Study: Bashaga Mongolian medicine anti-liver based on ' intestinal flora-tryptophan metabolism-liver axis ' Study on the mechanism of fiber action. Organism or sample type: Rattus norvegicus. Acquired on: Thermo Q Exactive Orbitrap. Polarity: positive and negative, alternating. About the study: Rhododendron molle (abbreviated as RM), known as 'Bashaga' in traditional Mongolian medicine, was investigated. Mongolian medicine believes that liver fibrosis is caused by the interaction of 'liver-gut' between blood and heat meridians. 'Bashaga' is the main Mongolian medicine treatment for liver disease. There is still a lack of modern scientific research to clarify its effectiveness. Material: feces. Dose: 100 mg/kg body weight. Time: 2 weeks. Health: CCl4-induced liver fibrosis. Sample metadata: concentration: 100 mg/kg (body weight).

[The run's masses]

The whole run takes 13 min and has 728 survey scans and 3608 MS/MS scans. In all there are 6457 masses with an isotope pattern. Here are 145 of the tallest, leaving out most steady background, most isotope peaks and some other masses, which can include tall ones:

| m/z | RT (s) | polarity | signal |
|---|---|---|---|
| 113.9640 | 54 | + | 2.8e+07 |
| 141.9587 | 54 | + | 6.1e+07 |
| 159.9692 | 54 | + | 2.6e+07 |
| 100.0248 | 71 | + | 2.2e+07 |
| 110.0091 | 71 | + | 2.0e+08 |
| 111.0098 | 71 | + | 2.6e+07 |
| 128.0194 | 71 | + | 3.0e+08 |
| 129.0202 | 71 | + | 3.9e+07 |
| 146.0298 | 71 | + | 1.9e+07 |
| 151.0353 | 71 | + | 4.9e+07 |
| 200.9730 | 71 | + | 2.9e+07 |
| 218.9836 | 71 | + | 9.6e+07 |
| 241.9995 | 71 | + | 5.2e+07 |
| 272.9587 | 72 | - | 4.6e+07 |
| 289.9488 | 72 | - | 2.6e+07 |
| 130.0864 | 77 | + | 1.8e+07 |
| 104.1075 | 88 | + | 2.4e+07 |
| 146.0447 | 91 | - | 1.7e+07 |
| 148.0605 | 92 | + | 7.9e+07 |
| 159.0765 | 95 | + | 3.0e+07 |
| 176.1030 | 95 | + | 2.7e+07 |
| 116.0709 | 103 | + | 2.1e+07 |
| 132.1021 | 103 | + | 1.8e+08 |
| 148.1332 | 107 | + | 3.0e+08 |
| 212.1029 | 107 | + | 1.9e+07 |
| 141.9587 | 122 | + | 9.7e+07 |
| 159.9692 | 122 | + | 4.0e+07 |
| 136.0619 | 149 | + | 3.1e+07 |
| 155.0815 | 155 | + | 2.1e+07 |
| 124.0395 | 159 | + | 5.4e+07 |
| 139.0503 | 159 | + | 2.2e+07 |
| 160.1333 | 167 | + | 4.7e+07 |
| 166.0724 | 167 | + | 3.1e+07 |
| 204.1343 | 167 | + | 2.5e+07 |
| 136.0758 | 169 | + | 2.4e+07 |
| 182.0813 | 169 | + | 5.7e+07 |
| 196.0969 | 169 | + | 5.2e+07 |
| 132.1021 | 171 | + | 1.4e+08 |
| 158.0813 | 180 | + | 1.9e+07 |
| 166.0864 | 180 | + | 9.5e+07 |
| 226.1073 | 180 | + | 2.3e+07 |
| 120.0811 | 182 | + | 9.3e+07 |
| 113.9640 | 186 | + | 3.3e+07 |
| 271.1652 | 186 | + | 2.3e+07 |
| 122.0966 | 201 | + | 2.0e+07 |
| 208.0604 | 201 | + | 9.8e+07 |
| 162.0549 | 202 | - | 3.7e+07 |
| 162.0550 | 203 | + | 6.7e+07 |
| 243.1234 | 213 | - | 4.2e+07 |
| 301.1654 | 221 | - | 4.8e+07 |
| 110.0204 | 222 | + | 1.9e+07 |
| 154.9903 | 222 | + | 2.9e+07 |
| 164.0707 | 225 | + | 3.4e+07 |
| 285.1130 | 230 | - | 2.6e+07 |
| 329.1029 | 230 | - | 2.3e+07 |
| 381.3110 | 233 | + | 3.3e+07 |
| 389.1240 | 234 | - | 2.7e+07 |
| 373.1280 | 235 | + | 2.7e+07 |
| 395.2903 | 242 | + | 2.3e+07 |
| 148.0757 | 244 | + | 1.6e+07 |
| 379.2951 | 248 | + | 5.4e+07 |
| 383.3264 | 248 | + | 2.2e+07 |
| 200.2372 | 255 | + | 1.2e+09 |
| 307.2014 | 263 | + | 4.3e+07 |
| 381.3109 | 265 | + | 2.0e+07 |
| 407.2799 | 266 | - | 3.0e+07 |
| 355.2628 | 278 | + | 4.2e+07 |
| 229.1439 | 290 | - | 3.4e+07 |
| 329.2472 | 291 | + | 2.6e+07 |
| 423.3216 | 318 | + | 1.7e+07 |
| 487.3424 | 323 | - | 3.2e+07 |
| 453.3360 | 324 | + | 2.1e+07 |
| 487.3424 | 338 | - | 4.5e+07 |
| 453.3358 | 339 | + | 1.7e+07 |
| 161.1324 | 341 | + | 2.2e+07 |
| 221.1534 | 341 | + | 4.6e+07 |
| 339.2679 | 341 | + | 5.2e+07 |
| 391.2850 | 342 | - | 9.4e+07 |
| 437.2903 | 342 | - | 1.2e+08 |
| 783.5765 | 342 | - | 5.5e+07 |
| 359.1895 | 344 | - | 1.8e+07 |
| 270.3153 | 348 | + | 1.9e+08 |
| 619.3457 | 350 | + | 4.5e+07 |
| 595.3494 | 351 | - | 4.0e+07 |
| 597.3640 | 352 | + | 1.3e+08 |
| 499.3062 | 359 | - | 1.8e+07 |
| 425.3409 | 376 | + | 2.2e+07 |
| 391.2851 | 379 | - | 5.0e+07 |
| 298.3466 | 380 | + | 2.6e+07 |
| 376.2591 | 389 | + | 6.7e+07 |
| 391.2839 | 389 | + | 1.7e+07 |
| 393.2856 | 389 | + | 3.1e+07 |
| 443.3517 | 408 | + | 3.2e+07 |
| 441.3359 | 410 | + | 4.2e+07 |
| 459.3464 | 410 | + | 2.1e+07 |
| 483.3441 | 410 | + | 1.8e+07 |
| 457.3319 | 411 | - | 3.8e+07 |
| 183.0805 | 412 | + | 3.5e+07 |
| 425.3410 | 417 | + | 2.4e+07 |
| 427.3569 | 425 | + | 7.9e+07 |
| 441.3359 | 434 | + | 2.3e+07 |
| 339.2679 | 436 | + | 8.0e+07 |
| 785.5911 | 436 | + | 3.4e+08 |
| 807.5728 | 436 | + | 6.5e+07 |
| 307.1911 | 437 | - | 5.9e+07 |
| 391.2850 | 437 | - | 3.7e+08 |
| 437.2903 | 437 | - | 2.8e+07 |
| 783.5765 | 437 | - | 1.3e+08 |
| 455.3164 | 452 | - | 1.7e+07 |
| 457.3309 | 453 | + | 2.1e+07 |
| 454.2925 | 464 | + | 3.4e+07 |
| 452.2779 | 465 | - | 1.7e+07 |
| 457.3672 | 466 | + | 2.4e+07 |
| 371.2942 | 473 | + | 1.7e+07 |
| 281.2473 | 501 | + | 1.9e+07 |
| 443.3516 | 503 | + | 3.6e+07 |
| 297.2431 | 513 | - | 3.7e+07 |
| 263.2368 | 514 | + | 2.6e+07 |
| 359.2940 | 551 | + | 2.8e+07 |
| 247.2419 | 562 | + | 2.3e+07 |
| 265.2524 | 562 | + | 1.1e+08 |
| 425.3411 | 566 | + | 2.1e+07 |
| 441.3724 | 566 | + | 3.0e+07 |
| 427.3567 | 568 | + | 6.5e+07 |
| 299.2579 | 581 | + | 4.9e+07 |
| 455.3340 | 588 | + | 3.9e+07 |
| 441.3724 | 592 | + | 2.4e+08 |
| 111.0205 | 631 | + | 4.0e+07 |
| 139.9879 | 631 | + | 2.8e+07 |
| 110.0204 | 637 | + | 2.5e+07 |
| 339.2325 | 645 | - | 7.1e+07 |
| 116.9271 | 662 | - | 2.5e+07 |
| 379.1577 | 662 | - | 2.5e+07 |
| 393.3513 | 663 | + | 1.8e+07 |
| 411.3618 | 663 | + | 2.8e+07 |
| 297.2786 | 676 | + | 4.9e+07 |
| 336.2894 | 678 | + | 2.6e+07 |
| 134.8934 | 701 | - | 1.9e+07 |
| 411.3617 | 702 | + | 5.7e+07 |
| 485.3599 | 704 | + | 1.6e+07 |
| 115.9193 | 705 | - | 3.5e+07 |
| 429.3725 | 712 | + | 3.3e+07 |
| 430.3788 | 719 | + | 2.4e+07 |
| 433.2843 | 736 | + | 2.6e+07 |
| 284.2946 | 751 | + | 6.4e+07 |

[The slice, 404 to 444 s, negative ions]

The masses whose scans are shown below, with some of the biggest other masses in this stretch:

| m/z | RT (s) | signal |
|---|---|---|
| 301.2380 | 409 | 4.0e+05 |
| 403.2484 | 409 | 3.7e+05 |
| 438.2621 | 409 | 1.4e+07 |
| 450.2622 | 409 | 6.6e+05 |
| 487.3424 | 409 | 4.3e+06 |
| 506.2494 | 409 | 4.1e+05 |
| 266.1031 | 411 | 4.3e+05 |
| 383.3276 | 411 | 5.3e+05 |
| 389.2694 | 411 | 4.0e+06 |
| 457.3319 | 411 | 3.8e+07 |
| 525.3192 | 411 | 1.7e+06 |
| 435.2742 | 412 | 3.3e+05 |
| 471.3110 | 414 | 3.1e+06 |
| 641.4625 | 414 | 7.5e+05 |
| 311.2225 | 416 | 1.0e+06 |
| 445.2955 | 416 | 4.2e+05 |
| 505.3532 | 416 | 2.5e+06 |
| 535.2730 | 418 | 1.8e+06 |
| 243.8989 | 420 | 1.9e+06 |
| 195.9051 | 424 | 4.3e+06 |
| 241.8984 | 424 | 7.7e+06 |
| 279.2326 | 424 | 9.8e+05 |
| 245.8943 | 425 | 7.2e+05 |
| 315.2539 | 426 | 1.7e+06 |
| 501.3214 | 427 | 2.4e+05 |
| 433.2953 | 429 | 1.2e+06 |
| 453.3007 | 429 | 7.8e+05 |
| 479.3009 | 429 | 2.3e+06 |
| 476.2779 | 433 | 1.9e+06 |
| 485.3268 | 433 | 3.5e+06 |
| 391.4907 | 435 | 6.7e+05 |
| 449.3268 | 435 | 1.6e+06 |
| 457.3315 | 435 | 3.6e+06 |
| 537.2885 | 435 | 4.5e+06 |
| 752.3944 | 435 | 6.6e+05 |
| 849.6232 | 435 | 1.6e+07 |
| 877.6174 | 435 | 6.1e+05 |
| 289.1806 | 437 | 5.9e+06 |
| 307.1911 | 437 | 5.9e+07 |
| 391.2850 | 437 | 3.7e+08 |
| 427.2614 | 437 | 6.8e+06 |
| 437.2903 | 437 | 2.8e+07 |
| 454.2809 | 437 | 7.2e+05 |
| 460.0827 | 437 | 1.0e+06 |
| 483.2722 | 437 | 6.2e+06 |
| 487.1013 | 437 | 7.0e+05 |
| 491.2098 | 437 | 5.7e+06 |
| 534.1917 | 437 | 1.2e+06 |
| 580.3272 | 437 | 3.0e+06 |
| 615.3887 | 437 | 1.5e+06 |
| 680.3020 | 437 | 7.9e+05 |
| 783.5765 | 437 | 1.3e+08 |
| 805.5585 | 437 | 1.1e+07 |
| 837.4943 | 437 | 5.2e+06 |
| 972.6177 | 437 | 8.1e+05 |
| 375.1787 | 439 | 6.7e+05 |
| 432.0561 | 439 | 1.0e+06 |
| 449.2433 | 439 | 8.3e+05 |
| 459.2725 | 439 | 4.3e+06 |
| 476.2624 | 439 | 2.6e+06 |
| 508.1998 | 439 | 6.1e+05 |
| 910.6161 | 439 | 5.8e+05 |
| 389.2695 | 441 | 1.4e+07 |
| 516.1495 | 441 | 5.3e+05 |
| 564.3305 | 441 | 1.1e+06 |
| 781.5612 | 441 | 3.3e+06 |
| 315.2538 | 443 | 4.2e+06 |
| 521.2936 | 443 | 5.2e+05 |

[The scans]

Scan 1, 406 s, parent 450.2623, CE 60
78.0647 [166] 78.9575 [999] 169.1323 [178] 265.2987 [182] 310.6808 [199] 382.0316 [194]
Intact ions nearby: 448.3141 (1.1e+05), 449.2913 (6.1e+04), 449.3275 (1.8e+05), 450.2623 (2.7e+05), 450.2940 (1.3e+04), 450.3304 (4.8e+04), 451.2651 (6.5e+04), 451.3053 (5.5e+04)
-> Ion formula probably C21H41NO7P-. Much of the strong signal is not assigned to this ion.

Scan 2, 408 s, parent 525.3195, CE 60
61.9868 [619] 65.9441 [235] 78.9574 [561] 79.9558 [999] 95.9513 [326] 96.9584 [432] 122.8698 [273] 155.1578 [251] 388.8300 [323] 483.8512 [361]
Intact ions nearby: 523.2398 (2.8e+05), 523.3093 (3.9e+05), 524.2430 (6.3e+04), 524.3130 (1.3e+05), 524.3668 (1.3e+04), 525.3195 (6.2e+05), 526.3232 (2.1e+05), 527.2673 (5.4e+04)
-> Ion formula probably C30H46NaO6-. This ion alone may not settle the call. Much of the strong signal is not assigned to this ion.

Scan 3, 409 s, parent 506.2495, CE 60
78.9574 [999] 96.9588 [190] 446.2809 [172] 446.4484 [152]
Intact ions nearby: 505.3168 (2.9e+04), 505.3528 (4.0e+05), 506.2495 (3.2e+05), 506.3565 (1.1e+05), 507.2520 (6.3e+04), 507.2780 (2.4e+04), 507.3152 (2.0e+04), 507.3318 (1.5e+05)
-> Ion formula probably C21H42NNaO9P-. This ion alone may not settle the call. Much of the strong signal is not assigned to this ion.

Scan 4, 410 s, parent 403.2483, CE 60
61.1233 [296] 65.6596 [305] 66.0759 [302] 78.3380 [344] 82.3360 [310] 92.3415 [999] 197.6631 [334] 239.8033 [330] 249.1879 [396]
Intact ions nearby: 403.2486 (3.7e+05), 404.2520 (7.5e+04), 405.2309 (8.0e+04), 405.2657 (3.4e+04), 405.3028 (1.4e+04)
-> Ion formula probably C24H35O5-. Much of the strong signal is not assigned to this ion.

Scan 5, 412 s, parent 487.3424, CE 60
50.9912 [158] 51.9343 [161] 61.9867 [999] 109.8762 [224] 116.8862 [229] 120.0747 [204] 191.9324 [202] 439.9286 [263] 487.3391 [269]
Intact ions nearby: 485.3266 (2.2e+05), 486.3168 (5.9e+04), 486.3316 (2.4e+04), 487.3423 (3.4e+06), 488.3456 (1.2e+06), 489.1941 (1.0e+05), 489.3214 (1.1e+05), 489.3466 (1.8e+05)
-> Ion formula probably C30H47O5-. A better scan would help confirm this. Much of the strong signal is not assigned to this ion.

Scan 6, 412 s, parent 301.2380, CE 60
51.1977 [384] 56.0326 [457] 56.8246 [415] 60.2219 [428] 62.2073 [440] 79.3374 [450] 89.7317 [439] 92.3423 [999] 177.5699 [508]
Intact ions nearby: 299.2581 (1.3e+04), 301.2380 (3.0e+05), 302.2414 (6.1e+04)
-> Composition C17H33O4-; not identified further. A better scan would help confirm this. Much of the strong signal is not assigned to this ion.

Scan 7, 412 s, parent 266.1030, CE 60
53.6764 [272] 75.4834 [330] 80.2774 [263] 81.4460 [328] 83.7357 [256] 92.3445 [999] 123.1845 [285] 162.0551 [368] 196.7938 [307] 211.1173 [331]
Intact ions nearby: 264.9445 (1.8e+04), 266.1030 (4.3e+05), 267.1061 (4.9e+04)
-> Ion formula probably C13H16NO5-. Much of the strong signal is not assigned to this ion.

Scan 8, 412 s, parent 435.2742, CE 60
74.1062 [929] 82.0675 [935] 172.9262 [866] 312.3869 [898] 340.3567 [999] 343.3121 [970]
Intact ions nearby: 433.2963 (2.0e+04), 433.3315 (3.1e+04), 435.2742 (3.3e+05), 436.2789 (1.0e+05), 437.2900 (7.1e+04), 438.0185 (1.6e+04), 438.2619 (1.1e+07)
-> Composition C25H39O6-; not identified further. A better scan would help confirm this. Much of the strong signal is not assigned to this ion.

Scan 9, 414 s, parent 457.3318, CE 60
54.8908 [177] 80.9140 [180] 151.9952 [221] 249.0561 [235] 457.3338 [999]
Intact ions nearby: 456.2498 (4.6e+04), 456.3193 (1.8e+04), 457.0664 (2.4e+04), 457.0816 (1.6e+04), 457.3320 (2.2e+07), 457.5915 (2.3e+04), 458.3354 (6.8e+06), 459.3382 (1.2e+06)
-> Ion formula probably C29H45O4-.

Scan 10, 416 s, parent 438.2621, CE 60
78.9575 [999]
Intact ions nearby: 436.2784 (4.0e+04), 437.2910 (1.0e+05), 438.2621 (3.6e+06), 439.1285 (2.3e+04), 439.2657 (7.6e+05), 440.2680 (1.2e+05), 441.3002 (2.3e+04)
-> Ion C20H41NO7P-, likely [M-H]- of C20H42NO7P; structure open. Much of the strong signal is not assigned to this ion.

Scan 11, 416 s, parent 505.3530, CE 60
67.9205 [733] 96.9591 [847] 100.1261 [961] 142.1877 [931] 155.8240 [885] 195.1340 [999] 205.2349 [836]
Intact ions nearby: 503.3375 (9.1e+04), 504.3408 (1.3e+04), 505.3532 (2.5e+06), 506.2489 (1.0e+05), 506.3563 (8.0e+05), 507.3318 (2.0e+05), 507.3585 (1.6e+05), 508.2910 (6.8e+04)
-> Ion formula probably C30H49O6-. Much of the strong signal is not assigned to this ion.

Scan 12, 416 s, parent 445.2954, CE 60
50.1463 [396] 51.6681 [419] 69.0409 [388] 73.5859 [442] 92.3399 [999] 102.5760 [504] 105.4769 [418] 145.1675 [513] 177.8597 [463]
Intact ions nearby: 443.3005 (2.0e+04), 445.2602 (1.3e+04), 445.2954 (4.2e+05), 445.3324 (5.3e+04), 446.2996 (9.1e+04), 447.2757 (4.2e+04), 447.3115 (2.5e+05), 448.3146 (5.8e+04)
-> Ion formula probably C27H41O5-. Much of the strong signal is not assigned to this ion.

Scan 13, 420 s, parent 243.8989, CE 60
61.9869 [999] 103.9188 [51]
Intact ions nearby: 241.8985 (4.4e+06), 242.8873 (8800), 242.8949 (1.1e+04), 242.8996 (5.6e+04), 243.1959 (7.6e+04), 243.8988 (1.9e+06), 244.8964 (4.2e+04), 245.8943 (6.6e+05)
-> Likely inorganic or metal-containing ion. A better scan would help confirm this.

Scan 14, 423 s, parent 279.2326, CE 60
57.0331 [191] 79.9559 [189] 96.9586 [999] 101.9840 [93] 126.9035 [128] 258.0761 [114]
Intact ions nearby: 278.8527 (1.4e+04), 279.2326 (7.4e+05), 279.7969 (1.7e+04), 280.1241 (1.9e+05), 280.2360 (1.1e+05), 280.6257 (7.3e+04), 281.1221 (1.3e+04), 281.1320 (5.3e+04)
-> Ion formula probably C18H31O2-. A better scan would help confirm this. Much of the strong signal is not assigned to this ion.

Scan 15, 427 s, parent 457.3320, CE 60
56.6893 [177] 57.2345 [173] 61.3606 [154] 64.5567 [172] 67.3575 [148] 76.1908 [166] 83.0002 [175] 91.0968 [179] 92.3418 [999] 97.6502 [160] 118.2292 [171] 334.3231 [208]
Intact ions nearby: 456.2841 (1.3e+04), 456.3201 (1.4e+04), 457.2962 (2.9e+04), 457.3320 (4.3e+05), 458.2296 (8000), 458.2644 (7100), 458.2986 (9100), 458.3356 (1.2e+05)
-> Ion formula probably C29H45O4-. Much of the strong signal is not assigned to this ion.

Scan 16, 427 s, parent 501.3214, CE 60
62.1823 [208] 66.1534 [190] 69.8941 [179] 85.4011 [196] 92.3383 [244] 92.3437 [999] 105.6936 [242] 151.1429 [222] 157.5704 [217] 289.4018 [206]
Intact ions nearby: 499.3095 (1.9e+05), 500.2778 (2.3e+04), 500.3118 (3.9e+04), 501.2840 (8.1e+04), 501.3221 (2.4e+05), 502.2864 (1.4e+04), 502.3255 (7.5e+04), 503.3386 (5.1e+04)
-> Ion formula probably C30H45O6-. This ion alone may not settle the call. Much of the strong signal is not assigned to this ion.

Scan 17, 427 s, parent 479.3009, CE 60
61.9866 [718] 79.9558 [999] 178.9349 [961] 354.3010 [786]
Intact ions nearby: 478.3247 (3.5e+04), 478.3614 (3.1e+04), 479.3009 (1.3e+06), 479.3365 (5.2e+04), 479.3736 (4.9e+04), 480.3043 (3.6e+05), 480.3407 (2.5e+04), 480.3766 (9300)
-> Composition C27H43O7-; not identified further. A better scan would help confirm this. Much of the strong signal is not assigned to this ion.

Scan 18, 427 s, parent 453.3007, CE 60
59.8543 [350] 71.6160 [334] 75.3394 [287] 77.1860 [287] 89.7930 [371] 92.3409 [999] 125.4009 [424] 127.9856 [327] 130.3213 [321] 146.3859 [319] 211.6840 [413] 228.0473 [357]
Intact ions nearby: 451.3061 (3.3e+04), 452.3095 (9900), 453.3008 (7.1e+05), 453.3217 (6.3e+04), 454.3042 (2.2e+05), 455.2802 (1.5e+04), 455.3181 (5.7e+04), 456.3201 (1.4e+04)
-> Ion formula probably C29H41O4-. This ion alone may not settle the call. Much of the strong signal is not assigned to this ion.

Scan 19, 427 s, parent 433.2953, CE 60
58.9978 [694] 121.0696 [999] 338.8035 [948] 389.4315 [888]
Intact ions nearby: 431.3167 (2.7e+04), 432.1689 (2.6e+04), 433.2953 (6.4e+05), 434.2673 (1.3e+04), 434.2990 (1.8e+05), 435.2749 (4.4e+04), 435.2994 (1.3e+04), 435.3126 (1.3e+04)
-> Ion formula probably C26H41O5-. This ion alone may not settle the call. Much of the strong signal is not assigned to this ion.

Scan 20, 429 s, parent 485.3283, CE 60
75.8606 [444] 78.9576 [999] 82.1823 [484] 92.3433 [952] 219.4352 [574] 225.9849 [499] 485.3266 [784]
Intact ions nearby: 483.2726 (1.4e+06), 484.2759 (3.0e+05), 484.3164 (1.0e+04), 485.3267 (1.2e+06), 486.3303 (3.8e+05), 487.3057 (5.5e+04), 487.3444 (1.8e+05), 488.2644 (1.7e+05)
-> Ion formula probably C30H45O5-. A better scan would help confirm this. Much of the strong signal is not assigned to this ion.

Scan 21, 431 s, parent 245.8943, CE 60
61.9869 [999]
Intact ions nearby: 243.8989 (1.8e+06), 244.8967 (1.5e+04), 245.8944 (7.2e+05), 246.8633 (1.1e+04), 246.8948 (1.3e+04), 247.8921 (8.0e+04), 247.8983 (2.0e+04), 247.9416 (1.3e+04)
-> Likely inorganic or metal-containing ion.

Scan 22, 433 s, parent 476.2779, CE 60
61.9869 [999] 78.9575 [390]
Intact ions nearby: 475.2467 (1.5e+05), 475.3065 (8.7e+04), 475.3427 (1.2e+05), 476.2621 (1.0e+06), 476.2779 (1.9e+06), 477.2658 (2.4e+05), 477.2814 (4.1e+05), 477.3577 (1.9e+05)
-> Ion formula probably C23H43NO7P-. A better scan would help confirm this.

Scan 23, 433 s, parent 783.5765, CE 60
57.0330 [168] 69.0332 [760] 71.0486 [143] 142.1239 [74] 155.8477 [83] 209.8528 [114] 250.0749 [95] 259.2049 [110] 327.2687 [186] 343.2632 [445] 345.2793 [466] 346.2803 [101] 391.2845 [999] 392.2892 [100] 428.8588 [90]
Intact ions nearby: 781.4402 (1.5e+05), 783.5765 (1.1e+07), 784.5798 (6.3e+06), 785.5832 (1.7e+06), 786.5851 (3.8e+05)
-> Ion formula probably C48H79O8-. This ion alone may not settle the call.

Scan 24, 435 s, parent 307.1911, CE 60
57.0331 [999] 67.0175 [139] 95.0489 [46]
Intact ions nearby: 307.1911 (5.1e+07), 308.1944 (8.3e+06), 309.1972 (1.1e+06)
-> Ion formula probably C18H27O4-. A better scan would help confirm this.

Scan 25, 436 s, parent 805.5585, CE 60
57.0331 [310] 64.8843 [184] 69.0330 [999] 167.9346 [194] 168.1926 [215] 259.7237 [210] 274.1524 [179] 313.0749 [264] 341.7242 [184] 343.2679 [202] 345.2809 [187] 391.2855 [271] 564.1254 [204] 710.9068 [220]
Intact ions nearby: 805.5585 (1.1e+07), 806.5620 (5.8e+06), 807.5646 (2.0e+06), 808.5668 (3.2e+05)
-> Composition C48H78NaO8-; not identified further. This ion alone may not settle the call.

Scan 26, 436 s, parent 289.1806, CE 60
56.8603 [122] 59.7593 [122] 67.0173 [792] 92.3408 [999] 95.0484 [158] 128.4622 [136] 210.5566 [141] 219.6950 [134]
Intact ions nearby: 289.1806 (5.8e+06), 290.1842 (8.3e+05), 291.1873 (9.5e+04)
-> Ion formula probably C18H25O3-. Much of the strong signal is not assigned to this ion.

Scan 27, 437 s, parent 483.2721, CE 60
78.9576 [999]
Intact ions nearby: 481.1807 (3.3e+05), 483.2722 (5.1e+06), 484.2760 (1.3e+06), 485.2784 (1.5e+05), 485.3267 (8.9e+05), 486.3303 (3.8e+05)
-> Ion formula probably C22H44O9P-. A better scan would help confirm this.

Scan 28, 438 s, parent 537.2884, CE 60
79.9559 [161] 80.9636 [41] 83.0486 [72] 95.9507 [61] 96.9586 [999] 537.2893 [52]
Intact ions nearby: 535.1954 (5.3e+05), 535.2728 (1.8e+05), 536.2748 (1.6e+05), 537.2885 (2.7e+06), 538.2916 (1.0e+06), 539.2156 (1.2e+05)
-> Ion formula probably C27H46NaO7S-. This ion alone may not settle the call. Much of the strong signal is not assigned to this ion.

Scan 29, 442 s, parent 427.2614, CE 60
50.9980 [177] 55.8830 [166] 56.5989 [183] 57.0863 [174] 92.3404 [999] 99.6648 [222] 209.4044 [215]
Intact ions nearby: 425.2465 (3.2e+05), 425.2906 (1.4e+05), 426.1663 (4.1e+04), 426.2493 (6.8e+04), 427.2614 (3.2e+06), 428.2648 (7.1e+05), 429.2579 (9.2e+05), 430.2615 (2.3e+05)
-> Ion formula probably C24H40ClO4-. This ion alone may not settle the call. Much of the strong signal is not assigned to this ion.

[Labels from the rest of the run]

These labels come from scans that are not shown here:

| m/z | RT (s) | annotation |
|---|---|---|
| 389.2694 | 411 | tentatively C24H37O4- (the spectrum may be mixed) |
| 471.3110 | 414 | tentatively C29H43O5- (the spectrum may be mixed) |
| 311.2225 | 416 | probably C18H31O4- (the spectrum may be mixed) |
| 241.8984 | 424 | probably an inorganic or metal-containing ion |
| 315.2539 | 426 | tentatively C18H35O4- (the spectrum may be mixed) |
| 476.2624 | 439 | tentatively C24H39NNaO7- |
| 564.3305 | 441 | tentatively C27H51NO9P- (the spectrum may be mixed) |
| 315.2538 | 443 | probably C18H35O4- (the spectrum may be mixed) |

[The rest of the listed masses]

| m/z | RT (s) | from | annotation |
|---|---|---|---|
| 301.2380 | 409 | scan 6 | probably C17H33O4- (the spectrum may be mixed) |
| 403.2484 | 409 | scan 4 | tentatively C24H35O5- (the spectrum may be mixed) |
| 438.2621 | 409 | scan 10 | probably C20H42NO7P [M-H]- (the spectrum may be mixed) |
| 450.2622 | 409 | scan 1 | tentatively C21H41NO7P- (the spectrum may be mixed) |
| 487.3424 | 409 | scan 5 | tentatively C30H47O5- (the spectrum may be mixed) |
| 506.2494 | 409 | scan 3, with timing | probably [M-H+HCOONa]- of the molecule that gives 438.2621 (C20H42NO7P) |
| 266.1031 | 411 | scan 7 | tentatively C13H16NO5- (the spectrum may be mixed) |
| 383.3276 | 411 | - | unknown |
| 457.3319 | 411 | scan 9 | tentatively C29H45O4- |
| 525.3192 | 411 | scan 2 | tentatively C30H46NaO6- (the spectrum may be mixed) |
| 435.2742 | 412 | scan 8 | probably C25H39O6- (the spectrum may be mixed) |
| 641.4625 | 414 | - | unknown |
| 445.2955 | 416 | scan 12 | tentatively C27H41O5- (the spectrum may be mixed) |
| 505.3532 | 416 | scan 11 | tentatively C30H49O6- (the spectrum may be mixed) |
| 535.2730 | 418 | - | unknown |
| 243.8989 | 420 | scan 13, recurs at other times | probably an inorganic or metal-containing ion (perhaps background, or a peak's tail) |
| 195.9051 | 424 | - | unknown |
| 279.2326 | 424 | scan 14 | tentatively C18H31O2- (the spectrum may be mixed) |
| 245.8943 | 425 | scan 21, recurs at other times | probably an inorganic or metal-containing ion (perhaps background, or a peak's tail) |
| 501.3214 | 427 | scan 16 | tentatively C30H45O6- (the spectrum may be mixed) |
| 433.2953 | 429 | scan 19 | tentatively C26H41O5- (the spectrum may be mixed) |
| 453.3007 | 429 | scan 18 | tentatively C29H41O4- (the spectrum may be mixed) |
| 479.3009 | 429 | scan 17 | probably C27H43O7- (the spectrum may be mixed) |
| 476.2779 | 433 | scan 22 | tentatively C23H43NO7P- |
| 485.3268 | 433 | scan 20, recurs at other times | tentatively C30H45O5- (the spectrum may be mixed) (perhaps background, or a peak's tail) |
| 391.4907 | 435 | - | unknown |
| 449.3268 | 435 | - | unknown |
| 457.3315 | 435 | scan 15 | tentatively C29H45O4- (the spectrum may be mixed) |
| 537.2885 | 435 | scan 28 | tentatively C27H46NaO7S- (the spectrum may be mixed) |
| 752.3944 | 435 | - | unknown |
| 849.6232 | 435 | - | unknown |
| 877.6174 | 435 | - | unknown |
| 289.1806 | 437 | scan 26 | tentatively C18H25O3- (the spectrum may be mixed) |
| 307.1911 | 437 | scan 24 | tentatively C18H27O4-, which with 375.1787 and 615.3887 fits [M-H]- of C18H28O4 |
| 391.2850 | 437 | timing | probably [M-H]- of the molecule that gives 427.2614 (tentatively C24H40O4) |
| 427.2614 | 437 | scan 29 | tentatively C24H40ClO4- (the spectrum may be mixed), which with 391.2850, 437.2903, 454.2809, 459.2725 and 783.5765 fits [M+Cl]- of C24H40O4 |
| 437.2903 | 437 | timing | probably [M+HCOO]- of the molecule that gives 427.2614 (tentatively C24H40O4) |
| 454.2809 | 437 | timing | probably [M+NO3]- of the molecule that gives 427.2614 (tentatively C24H40O4) |
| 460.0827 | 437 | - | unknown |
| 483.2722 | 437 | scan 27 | tentatively C22H44O9P- |
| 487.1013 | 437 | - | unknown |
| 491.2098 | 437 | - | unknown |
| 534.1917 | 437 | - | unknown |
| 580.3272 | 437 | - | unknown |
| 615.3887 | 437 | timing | probably [2M-H]- of the molecule that gives 307.1911 (tentatively C18H28O4) |
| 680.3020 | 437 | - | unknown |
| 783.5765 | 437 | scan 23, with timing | probably [2M-H]- of the molecule that gives 427.2614 (tentatively C24H40O4) |
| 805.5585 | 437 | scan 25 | probably C48H78NaO8- |
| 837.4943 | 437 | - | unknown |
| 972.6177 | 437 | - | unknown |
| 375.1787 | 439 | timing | probably [M-H+HCOONa]- of the molecule that gives 307.1911 (tentatively C18H28O4) |
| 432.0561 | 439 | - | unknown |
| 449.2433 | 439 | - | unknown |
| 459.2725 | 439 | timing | probably [M-H+HCOONa]- of the molecule that gives 427.2614 (tentatively C24H40O4) |
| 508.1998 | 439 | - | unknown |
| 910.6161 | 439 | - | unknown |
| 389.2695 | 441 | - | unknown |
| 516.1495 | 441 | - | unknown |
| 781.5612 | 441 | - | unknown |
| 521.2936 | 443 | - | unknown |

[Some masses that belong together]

- At 409 s, 2 masses probably come from one molecule, C20H42NO7P: 438.2621 [M-H]- and 506.2494 [M-H+HCOONa]-.
- At 437 s, 3 masses probably come from one molecule, C18H28O4: 307.1911 [M-H]-, 375.1787 [M-H+HCOONa]- and 615.3887 [2M-H]-.
- At 437 s, 6 masses probably come from one molecule, C24H40O4: 427.2614 [M+Cl]-, 391.2850 [M-H]-, 437.2903 [M+HCOO]-, 454.2809 [M+NO3]-, 459.2725 [M-H+HCOONa]- and 783.5765 [2M-H]-.